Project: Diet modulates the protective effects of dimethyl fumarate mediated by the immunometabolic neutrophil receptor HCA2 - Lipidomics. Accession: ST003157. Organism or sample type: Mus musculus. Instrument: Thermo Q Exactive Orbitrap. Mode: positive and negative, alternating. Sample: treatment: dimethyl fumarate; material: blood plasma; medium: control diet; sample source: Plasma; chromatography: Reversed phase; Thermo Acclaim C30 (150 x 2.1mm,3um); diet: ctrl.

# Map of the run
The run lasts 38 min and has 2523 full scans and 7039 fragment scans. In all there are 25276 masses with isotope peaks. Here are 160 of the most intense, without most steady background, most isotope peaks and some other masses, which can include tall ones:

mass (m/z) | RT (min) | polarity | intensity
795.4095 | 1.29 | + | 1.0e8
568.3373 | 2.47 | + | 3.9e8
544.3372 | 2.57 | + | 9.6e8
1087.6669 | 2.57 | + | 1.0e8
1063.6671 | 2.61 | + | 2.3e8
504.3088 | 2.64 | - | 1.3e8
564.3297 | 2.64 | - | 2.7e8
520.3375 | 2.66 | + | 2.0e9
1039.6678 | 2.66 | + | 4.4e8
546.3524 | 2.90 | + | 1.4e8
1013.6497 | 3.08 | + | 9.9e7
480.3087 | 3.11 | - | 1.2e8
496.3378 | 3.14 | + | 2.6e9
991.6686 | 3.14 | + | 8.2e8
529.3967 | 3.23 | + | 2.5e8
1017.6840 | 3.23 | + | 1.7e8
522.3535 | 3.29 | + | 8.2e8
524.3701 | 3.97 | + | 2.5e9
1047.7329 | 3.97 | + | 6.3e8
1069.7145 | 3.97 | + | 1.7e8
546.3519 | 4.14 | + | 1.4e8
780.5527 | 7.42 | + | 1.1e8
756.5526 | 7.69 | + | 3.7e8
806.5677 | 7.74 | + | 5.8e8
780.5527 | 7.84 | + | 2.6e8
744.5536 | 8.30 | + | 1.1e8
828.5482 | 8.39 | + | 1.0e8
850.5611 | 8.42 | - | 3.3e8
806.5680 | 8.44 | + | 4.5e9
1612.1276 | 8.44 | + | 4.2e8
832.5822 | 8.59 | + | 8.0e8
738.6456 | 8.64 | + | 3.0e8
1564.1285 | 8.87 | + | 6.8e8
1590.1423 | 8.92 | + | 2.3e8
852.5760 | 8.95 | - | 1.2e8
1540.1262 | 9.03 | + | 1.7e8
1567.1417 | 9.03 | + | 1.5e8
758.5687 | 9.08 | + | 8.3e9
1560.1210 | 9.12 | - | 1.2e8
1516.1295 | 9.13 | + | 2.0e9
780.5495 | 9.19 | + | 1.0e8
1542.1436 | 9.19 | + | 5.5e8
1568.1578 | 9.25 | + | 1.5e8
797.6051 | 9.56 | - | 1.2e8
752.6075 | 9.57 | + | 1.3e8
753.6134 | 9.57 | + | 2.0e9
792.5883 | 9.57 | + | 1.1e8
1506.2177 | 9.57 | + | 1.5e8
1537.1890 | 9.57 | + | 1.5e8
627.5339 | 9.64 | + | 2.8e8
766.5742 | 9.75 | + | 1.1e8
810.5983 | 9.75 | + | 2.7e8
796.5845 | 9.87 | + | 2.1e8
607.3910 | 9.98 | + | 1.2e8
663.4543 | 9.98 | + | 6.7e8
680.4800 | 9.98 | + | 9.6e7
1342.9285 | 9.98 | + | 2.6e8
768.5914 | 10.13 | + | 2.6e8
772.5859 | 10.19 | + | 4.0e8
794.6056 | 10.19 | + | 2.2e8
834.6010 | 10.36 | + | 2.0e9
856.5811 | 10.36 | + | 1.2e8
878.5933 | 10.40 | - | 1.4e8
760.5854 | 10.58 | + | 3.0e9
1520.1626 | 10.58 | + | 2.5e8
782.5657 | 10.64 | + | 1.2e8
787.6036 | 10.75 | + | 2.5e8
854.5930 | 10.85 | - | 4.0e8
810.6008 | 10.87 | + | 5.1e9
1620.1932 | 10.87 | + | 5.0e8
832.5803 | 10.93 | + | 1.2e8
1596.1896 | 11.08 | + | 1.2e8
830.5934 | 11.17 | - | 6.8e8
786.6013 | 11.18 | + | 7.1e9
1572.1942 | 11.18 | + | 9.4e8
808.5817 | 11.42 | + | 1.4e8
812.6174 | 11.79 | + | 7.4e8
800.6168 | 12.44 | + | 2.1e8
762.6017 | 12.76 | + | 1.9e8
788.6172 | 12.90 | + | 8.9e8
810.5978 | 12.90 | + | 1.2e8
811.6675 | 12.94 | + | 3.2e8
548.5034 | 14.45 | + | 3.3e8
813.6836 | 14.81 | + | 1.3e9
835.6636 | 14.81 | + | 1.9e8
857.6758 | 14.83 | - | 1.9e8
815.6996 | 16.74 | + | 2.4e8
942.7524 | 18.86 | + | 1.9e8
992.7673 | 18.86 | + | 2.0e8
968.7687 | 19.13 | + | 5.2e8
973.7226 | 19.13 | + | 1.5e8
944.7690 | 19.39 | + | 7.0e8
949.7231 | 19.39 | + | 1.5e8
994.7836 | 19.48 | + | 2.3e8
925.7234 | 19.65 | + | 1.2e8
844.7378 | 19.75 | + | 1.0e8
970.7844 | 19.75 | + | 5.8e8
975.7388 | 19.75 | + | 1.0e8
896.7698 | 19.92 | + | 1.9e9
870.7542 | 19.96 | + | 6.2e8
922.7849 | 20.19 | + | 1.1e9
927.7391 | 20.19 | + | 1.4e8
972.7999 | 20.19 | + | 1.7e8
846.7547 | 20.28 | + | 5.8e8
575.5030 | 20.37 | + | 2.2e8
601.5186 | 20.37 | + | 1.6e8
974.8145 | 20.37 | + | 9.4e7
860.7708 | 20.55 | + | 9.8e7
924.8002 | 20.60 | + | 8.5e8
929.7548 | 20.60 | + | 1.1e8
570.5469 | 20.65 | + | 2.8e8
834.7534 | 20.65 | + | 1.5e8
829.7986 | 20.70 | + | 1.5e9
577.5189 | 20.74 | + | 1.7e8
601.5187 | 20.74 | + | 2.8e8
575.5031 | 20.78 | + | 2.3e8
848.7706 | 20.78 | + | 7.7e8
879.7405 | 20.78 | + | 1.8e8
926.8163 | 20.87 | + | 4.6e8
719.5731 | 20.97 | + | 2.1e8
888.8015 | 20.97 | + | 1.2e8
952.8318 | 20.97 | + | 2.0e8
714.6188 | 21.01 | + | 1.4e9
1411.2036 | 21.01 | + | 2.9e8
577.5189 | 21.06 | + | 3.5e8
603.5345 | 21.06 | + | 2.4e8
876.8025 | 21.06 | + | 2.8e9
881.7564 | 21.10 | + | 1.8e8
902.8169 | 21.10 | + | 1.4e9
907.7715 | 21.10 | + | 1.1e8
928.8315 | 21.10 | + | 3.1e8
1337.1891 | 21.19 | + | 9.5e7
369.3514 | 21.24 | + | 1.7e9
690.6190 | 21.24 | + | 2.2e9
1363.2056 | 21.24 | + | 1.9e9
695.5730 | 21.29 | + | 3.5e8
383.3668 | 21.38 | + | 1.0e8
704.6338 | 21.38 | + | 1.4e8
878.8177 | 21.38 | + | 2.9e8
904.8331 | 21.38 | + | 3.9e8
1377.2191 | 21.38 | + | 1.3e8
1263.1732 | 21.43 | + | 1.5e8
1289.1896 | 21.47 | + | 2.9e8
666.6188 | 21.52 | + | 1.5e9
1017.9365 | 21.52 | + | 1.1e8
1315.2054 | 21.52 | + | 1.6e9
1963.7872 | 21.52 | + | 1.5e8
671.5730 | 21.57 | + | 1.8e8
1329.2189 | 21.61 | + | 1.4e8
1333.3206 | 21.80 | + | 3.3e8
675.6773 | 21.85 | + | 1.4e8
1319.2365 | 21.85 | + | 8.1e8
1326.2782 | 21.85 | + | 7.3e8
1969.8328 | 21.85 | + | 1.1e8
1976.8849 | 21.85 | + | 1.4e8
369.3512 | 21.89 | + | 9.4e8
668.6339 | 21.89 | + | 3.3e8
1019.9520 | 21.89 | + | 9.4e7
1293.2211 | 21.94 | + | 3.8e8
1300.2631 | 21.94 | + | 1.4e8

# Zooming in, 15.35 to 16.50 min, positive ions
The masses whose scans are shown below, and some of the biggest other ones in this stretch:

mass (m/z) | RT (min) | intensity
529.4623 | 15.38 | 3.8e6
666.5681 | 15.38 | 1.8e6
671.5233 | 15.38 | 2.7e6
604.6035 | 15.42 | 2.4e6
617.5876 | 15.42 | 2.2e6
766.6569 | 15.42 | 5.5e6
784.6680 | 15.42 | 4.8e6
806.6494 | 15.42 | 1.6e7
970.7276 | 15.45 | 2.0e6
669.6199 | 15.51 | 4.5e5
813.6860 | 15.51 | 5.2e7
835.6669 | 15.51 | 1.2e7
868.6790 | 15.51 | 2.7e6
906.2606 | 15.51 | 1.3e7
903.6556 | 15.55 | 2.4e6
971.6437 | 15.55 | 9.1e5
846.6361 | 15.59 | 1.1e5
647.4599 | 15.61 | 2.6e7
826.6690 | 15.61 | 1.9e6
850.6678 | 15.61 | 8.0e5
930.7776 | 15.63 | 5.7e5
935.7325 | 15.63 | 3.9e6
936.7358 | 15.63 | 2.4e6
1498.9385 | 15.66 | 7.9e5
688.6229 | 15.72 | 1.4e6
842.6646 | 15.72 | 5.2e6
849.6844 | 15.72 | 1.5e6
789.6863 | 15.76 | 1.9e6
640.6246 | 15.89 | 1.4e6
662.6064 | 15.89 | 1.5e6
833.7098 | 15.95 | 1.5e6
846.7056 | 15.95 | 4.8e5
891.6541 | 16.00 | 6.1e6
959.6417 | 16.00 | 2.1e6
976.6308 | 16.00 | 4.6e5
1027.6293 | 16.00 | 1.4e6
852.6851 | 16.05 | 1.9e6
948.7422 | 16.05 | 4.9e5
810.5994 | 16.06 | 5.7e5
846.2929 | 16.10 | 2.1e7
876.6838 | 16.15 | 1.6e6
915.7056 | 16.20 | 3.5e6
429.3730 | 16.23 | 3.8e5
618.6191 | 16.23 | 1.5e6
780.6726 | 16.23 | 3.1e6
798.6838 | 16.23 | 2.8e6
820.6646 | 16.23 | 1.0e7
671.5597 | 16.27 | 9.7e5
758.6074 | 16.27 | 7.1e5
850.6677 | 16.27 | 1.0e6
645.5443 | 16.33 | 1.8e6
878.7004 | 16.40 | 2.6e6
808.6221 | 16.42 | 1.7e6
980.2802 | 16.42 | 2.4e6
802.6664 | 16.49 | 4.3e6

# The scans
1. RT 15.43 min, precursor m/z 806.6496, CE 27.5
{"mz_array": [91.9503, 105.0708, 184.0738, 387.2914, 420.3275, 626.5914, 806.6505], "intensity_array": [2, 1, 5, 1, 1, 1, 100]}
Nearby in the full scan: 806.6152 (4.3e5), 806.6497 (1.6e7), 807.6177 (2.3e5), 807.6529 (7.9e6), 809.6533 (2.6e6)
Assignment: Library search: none. No formula scored well. Neutral losses: C6H12O6 to 626.5914. Fragments with one fitting formula: 105.0708 C8H9+.

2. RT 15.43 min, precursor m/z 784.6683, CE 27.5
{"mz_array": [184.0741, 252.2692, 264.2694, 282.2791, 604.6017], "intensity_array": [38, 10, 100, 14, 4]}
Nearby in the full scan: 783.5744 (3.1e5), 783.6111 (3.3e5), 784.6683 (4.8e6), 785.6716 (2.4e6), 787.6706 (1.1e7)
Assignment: [M+H]+ of HexCer 18:1;O2/22:0, C46H89NO8 (rule-based lipid annotation).
Peak assignments: 252.2692 C17H34N+; 264.2694 C18H34N+; 282.2791 C18H36NO+; 604.6017 C40H78NO2+ (loss of C6H12O6)

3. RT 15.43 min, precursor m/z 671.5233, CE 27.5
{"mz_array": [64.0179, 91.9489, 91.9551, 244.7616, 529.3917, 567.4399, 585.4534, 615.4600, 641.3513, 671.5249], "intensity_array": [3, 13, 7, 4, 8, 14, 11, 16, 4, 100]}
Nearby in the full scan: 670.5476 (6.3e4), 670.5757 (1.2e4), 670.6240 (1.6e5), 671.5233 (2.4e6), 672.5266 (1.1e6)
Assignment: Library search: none. No formula scored well. Neutral losses: C4H8 to 615.4600. Fragments with one fitting formula: 64.0179 C4H2N+.

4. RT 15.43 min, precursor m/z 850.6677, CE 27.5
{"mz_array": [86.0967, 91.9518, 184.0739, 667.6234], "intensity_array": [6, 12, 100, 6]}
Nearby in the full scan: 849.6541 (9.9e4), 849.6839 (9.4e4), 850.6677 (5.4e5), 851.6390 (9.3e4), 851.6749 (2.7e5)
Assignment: Probably PC O-42:5, C50H92NO7P, as [M+H]+.
Peak assignments: 86.0967 C5H12N+; 184.0739 C5H15NO4P+

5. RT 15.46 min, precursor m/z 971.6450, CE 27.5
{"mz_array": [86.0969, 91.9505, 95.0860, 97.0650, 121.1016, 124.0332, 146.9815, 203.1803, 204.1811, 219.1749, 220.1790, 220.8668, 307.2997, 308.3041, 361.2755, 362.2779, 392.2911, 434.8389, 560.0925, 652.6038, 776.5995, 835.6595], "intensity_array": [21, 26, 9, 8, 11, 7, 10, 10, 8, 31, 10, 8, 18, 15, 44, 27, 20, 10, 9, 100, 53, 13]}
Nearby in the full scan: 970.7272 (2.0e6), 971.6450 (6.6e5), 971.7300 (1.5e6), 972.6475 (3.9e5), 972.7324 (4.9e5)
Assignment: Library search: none. No formula scored well. Fragments with one fitting formula: 121.1016 C9H13+, 95.0860 C7H11+, 86.0969 C5H12N+. Possible markers: 86.0969 (leucine or isoleucine immonium). The spectrum may be mixed.

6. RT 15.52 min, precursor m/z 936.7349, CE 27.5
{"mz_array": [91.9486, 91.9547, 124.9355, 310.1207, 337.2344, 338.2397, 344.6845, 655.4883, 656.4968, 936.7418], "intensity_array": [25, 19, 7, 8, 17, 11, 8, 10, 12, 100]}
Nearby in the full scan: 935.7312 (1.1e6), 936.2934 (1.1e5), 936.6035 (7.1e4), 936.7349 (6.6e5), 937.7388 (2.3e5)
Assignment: Best ion formula, uncertain: C57H100NaO8+. The selected precursor is its M+1 isotope peak.

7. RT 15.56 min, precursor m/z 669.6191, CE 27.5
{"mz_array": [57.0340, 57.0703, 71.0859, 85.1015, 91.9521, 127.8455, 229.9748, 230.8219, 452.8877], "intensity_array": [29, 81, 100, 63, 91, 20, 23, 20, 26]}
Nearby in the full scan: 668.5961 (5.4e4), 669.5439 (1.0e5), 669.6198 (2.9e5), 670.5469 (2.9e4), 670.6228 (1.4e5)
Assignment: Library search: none. No formula scored well. Fragments with one fitting formula: 85.1015 C6H13+, 71.0859 C5H11+, 57.0703 C4H9+, 57.0340 C3H5O+.

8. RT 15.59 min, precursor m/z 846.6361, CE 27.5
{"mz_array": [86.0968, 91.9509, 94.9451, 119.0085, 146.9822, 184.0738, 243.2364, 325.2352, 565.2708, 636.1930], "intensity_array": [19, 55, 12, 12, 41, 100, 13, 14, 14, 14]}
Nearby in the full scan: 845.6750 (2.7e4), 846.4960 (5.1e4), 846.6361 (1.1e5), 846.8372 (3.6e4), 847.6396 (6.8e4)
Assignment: Best ion formula, uncertain: C48H90NNaO7P+. Likely class: Glycerophospholipids. This ion alone may not settle the call.
Peak assignments: 86.0968 C5H12N+; 146.9822 C2H5NaO4P+; 325.2352 C17H34NaO4+

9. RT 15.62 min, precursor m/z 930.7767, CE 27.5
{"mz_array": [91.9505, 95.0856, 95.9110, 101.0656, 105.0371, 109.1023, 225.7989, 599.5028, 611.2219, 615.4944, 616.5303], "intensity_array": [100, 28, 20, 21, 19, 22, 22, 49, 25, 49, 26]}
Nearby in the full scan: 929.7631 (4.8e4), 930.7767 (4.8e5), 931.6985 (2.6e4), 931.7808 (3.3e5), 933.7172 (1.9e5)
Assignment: Best ion formula, uncertain: C57H104NO8+. This ion alone may not settle the call. Much of the strong signal is not assigned to this ion.

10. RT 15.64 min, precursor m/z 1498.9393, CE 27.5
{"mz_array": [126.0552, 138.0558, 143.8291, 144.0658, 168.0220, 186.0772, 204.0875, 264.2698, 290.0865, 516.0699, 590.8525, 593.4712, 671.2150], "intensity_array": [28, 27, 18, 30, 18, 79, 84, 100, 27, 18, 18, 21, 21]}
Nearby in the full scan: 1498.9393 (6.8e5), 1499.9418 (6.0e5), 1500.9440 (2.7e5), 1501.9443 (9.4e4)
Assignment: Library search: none. No formula scored well. Fragments with one fitting formula: 144.0658 C6H10NO3+, 138.0558 C7H8NO2+.

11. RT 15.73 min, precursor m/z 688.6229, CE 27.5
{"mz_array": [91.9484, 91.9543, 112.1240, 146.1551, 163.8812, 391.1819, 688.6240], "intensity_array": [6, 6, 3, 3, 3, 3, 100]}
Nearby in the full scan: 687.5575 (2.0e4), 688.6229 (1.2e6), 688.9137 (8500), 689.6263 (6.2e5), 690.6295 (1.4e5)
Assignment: The ion is C42H83NNaO4+. This ion alone may not settle the call.

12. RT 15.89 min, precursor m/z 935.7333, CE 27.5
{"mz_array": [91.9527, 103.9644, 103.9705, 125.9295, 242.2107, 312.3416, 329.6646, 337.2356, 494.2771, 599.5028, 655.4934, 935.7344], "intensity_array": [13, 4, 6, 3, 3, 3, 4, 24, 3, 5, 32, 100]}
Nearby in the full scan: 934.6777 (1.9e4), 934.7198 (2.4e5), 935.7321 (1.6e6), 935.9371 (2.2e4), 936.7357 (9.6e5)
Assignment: Best ion formula, uncertain: C57H100NaO8+.
Peak assignments: 337.2356 C18H34NaO4+; 935.7344 precursor

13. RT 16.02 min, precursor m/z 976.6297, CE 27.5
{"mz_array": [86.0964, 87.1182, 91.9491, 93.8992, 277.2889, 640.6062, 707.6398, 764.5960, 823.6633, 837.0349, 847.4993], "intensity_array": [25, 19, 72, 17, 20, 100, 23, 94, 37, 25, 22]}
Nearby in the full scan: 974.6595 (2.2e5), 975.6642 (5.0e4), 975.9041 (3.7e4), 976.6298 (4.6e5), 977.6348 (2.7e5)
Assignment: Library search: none. No formula scored well. Fragments with one fitting formula: 87.1182 C6H15+, 86.0964 C5H12N+. Possible markers: 86.0964 (leucine or isoleucine immonium).

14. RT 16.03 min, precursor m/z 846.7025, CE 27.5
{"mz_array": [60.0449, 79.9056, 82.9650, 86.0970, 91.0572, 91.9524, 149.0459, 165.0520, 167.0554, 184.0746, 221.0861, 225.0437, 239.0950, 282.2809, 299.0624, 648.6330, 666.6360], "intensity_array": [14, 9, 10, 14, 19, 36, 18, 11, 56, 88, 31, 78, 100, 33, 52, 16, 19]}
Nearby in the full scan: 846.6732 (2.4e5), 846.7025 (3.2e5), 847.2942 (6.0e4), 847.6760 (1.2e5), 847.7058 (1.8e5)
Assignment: Reads as siloxane background ion.

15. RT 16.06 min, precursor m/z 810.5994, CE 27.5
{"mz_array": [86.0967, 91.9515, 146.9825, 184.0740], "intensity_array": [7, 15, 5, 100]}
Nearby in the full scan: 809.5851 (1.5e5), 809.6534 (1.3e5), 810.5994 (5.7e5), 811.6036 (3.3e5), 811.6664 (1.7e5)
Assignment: C46H85NO8P+; most likely C46H84NO8P as [M+H]+. No structure assigned. Likely class: Glycerophospholipids.
Peak assignments: 86.0967 C5H12N+; 184.0740 C5H15NO4P+

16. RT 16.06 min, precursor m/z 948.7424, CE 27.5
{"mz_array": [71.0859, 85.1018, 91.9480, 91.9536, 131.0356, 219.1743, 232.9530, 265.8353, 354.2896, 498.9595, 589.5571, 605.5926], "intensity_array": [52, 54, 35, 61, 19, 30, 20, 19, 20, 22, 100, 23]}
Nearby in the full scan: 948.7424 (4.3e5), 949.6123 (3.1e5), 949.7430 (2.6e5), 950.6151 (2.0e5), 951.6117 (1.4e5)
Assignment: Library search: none. No formula scored well. Fragments with one fitting formula: 85.1018 C6H13+, 71.0859 C5H11+.

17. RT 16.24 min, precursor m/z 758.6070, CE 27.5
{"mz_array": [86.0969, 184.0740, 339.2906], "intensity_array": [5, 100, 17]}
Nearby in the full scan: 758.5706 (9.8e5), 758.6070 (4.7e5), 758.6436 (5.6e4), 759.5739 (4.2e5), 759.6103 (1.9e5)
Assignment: Best ion formula, uncertain: C43H85NO7P+. The spectrum may be mixed.
Peak assignments: 86.0969 C5H12N+; 184.0740 C5H15NO4P+; 339.2906 C21H39O3+

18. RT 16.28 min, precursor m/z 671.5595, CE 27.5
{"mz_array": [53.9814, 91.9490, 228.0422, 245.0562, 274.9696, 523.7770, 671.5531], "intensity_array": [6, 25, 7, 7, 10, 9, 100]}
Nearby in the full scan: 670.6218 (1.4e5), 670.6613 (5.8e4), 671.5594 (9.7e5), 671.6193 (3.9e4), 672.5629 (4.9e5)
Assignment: Reads as inorganic or metal-containing ion.

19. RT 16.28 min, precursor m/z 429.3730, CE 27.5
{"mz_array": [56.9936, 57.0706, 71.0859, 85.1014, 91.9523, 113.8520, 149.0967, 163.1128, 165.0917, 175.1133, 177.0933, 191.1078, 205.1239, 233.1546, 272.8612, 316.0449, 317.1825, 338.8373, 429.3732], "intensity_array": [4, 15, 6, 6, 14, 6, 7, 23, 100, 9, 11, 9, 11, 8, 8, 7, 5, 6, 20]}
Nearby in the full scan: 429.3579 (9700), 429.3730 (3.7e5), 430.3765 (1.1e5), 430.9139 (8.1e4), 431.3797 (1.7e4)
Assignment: Best ion formula, uncertain: C29H49O2+. Likely class: Prenol lipids.
Possible structures (probability): Cc1c(C)c2c(c(C)c1O)CCC(C)(C=CCC(C)CCCC(C)CCCC(C)C)O2 as [M+H]+, p=0.20; 13-hydroxy-alpha-tocopherol, Cc1c(C)c2c(c(C)c1O)CCC(C)(CCCC(C)CCCC(C)CCCC(C)CO)O2 as [M+H-H2O]+, p=0.04; Cc1c(C)c2c(c(C)c1O)CCC(C)(CCCC(C)CCCC(C)CCCC(C)(C)O)O2 as [M+H-H2O]+, p=0.03; Cc1c(C)c2c(c(C)c1O)CCC(C)(CCCC(C)CCCC(C)CCC1CC1C)O2 as [M+H]+, p=0.03; none of these, p=0.70
Peak assignments: 57.0706 C4H9+; 71.0859 C5H11+; 85.1014 C6H13+; 149.0967 C10H13O+; 163.1128 C11H15O+; 165.0917 C10H13O2+; 175.1133 C12H15O+; 191.1078 C12H15O2+; 205.1239 C13H17O2+; 233.1546 C15H21O2+ (loss of C14H28); 429.3732 precursor

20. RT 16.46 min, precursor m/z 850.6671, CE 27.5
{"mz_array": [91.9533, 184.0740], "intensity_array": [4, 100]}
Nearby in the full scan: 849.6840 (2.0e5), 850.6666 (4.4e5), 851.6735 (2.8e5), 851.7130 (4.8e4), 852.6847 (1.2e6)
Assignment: Probably PC O-42:5, C50H92NO7P, as [M+H]+.
Peak assignments: 184.0740 C5H15NO4P+

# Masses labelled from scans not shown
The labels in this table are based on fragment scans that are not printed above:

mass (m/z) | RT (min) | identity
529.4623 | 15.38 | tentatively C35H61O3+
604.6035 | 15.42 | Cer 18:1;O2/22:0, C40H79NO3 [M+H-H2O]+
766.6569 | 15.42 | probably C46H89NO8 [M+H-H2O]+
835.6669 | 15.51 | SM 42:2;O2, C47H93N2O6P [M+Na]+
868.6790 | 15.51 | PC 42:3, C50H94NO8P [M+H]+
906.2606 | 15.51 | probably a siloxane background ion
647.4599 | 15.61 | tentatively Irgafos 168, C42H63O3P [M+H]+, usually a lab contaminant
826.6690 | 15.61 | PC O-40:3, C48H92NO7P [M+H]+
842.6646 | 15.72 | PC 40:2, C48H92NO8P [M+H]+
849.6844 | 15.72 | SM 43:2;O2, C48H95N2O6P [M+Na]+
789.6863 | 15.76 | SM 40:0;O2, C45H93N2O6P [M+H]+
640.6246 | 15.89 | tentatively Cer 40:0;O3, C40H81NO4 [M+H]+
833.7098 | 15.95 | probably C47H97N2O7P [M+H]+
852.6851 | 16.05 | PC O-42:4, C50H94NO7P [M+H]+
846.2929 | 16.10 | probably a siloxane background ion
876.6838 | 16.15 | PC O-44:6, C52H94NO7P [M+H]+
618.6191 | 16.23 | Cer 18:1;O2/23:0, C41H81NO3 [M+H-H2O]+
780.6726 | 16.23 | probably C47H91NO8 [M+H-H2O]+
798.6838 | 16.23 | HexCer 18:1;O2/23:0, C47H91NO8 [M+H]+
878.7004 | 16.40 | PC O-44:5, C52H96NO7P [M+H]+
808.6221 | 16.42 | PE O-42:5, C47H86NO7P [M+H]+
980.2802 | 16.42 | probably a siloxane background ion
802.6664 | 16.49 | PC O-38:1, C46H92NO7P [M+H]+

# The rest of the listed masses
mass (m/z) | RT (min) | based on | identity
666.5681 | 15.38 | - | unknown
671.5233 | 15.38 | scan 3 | unknown
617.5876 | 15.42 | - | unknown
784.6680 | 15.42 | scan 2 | HexCer 18:1;O2/22:0, C46H89NO8 [M+H]+
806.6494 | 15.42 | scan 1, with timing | probably [M+Na]+ of the molecule that gives 784.6680 (HexCer 18:1;O2/22:0)
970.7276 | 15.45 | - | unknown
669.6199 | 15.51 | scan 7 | unknown
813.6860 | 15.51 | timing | probably [M+H]+ of the molecule that gives 835.6669 (SM 42:2;O2)
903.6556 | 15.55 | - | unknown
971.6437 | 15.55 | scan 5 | unknown
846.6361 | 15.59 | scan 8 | tentatively C48H90NNaO7P+
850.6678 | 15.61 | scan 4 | likely PC O-42:5, C50H92NO7P [M+H]+
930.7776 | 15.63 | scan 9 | tentatively C57H104NO8+ (the spectrum may be mixed)
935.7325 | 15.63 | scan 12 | tentatively C57H100NaO8+
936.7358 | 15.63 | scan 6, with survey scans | probably an isotope peak of 935.7325
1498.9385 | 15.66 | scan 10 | unknown
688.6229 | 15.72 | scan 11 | probably C42H83NNaO4+
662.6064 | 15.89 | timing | probably [M+Na]+ of the molecule that gives 640.6246 (tentatively Cer 40:0;O3)
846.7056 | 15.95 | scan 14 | probably a siloxane background ion
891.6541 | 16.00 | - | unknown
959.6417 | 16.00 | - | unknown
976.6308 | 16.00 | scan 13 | unknown
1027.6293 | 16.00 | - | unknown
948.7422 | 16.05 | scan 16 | unknown
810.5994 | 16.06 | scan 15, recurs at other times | probably C46H84NO8P [M+H]+ (perhaps background, or a peak's tail)
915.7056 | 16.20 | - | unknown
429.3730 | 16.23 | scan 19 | tentatively C29H49O2+
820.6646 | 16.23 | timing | probably [M+Na]+ of the molecule that gives 798.6838 (HexCer 18:1;O2/23:0)
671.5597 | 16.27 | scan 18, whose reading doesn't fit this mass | unknown
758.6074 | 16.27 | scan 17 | tentatively C43H85NO7P+ (the spectrum may be mixed)
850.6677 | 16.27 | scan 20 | likely PC O-42:5, C50H92NO7P [M+H]+
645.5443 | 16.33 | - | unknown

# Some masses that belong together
- At 15.42 min, 2 masses probably come from one molecule, HexCer 18:1;O2/22:0 (C46H89NO8): 784.6680 [M+H]+ and 806.6494 [M+Na]+.
- At 15.51 min, 2 masses probably come from one molecule, SM 42:2;O2 (C47H93N2O6P): 835.6669 [M+Na]+ and 813.6860 [M+H]+.
- At 15.89 min, 2 masses probably come from one molecule, tentatively Cer 40:0;O3 (C40H81NO4): 640.6246 [M+H]+ and 662.6064 [M+Na]+.
- At 16.23 min, 2 masses probably come from one molecule, HexCer 18:1;O2/23:0 (C47H91NO8): 798.6838 [M+H]+ and 820.6646 [M+Na]+.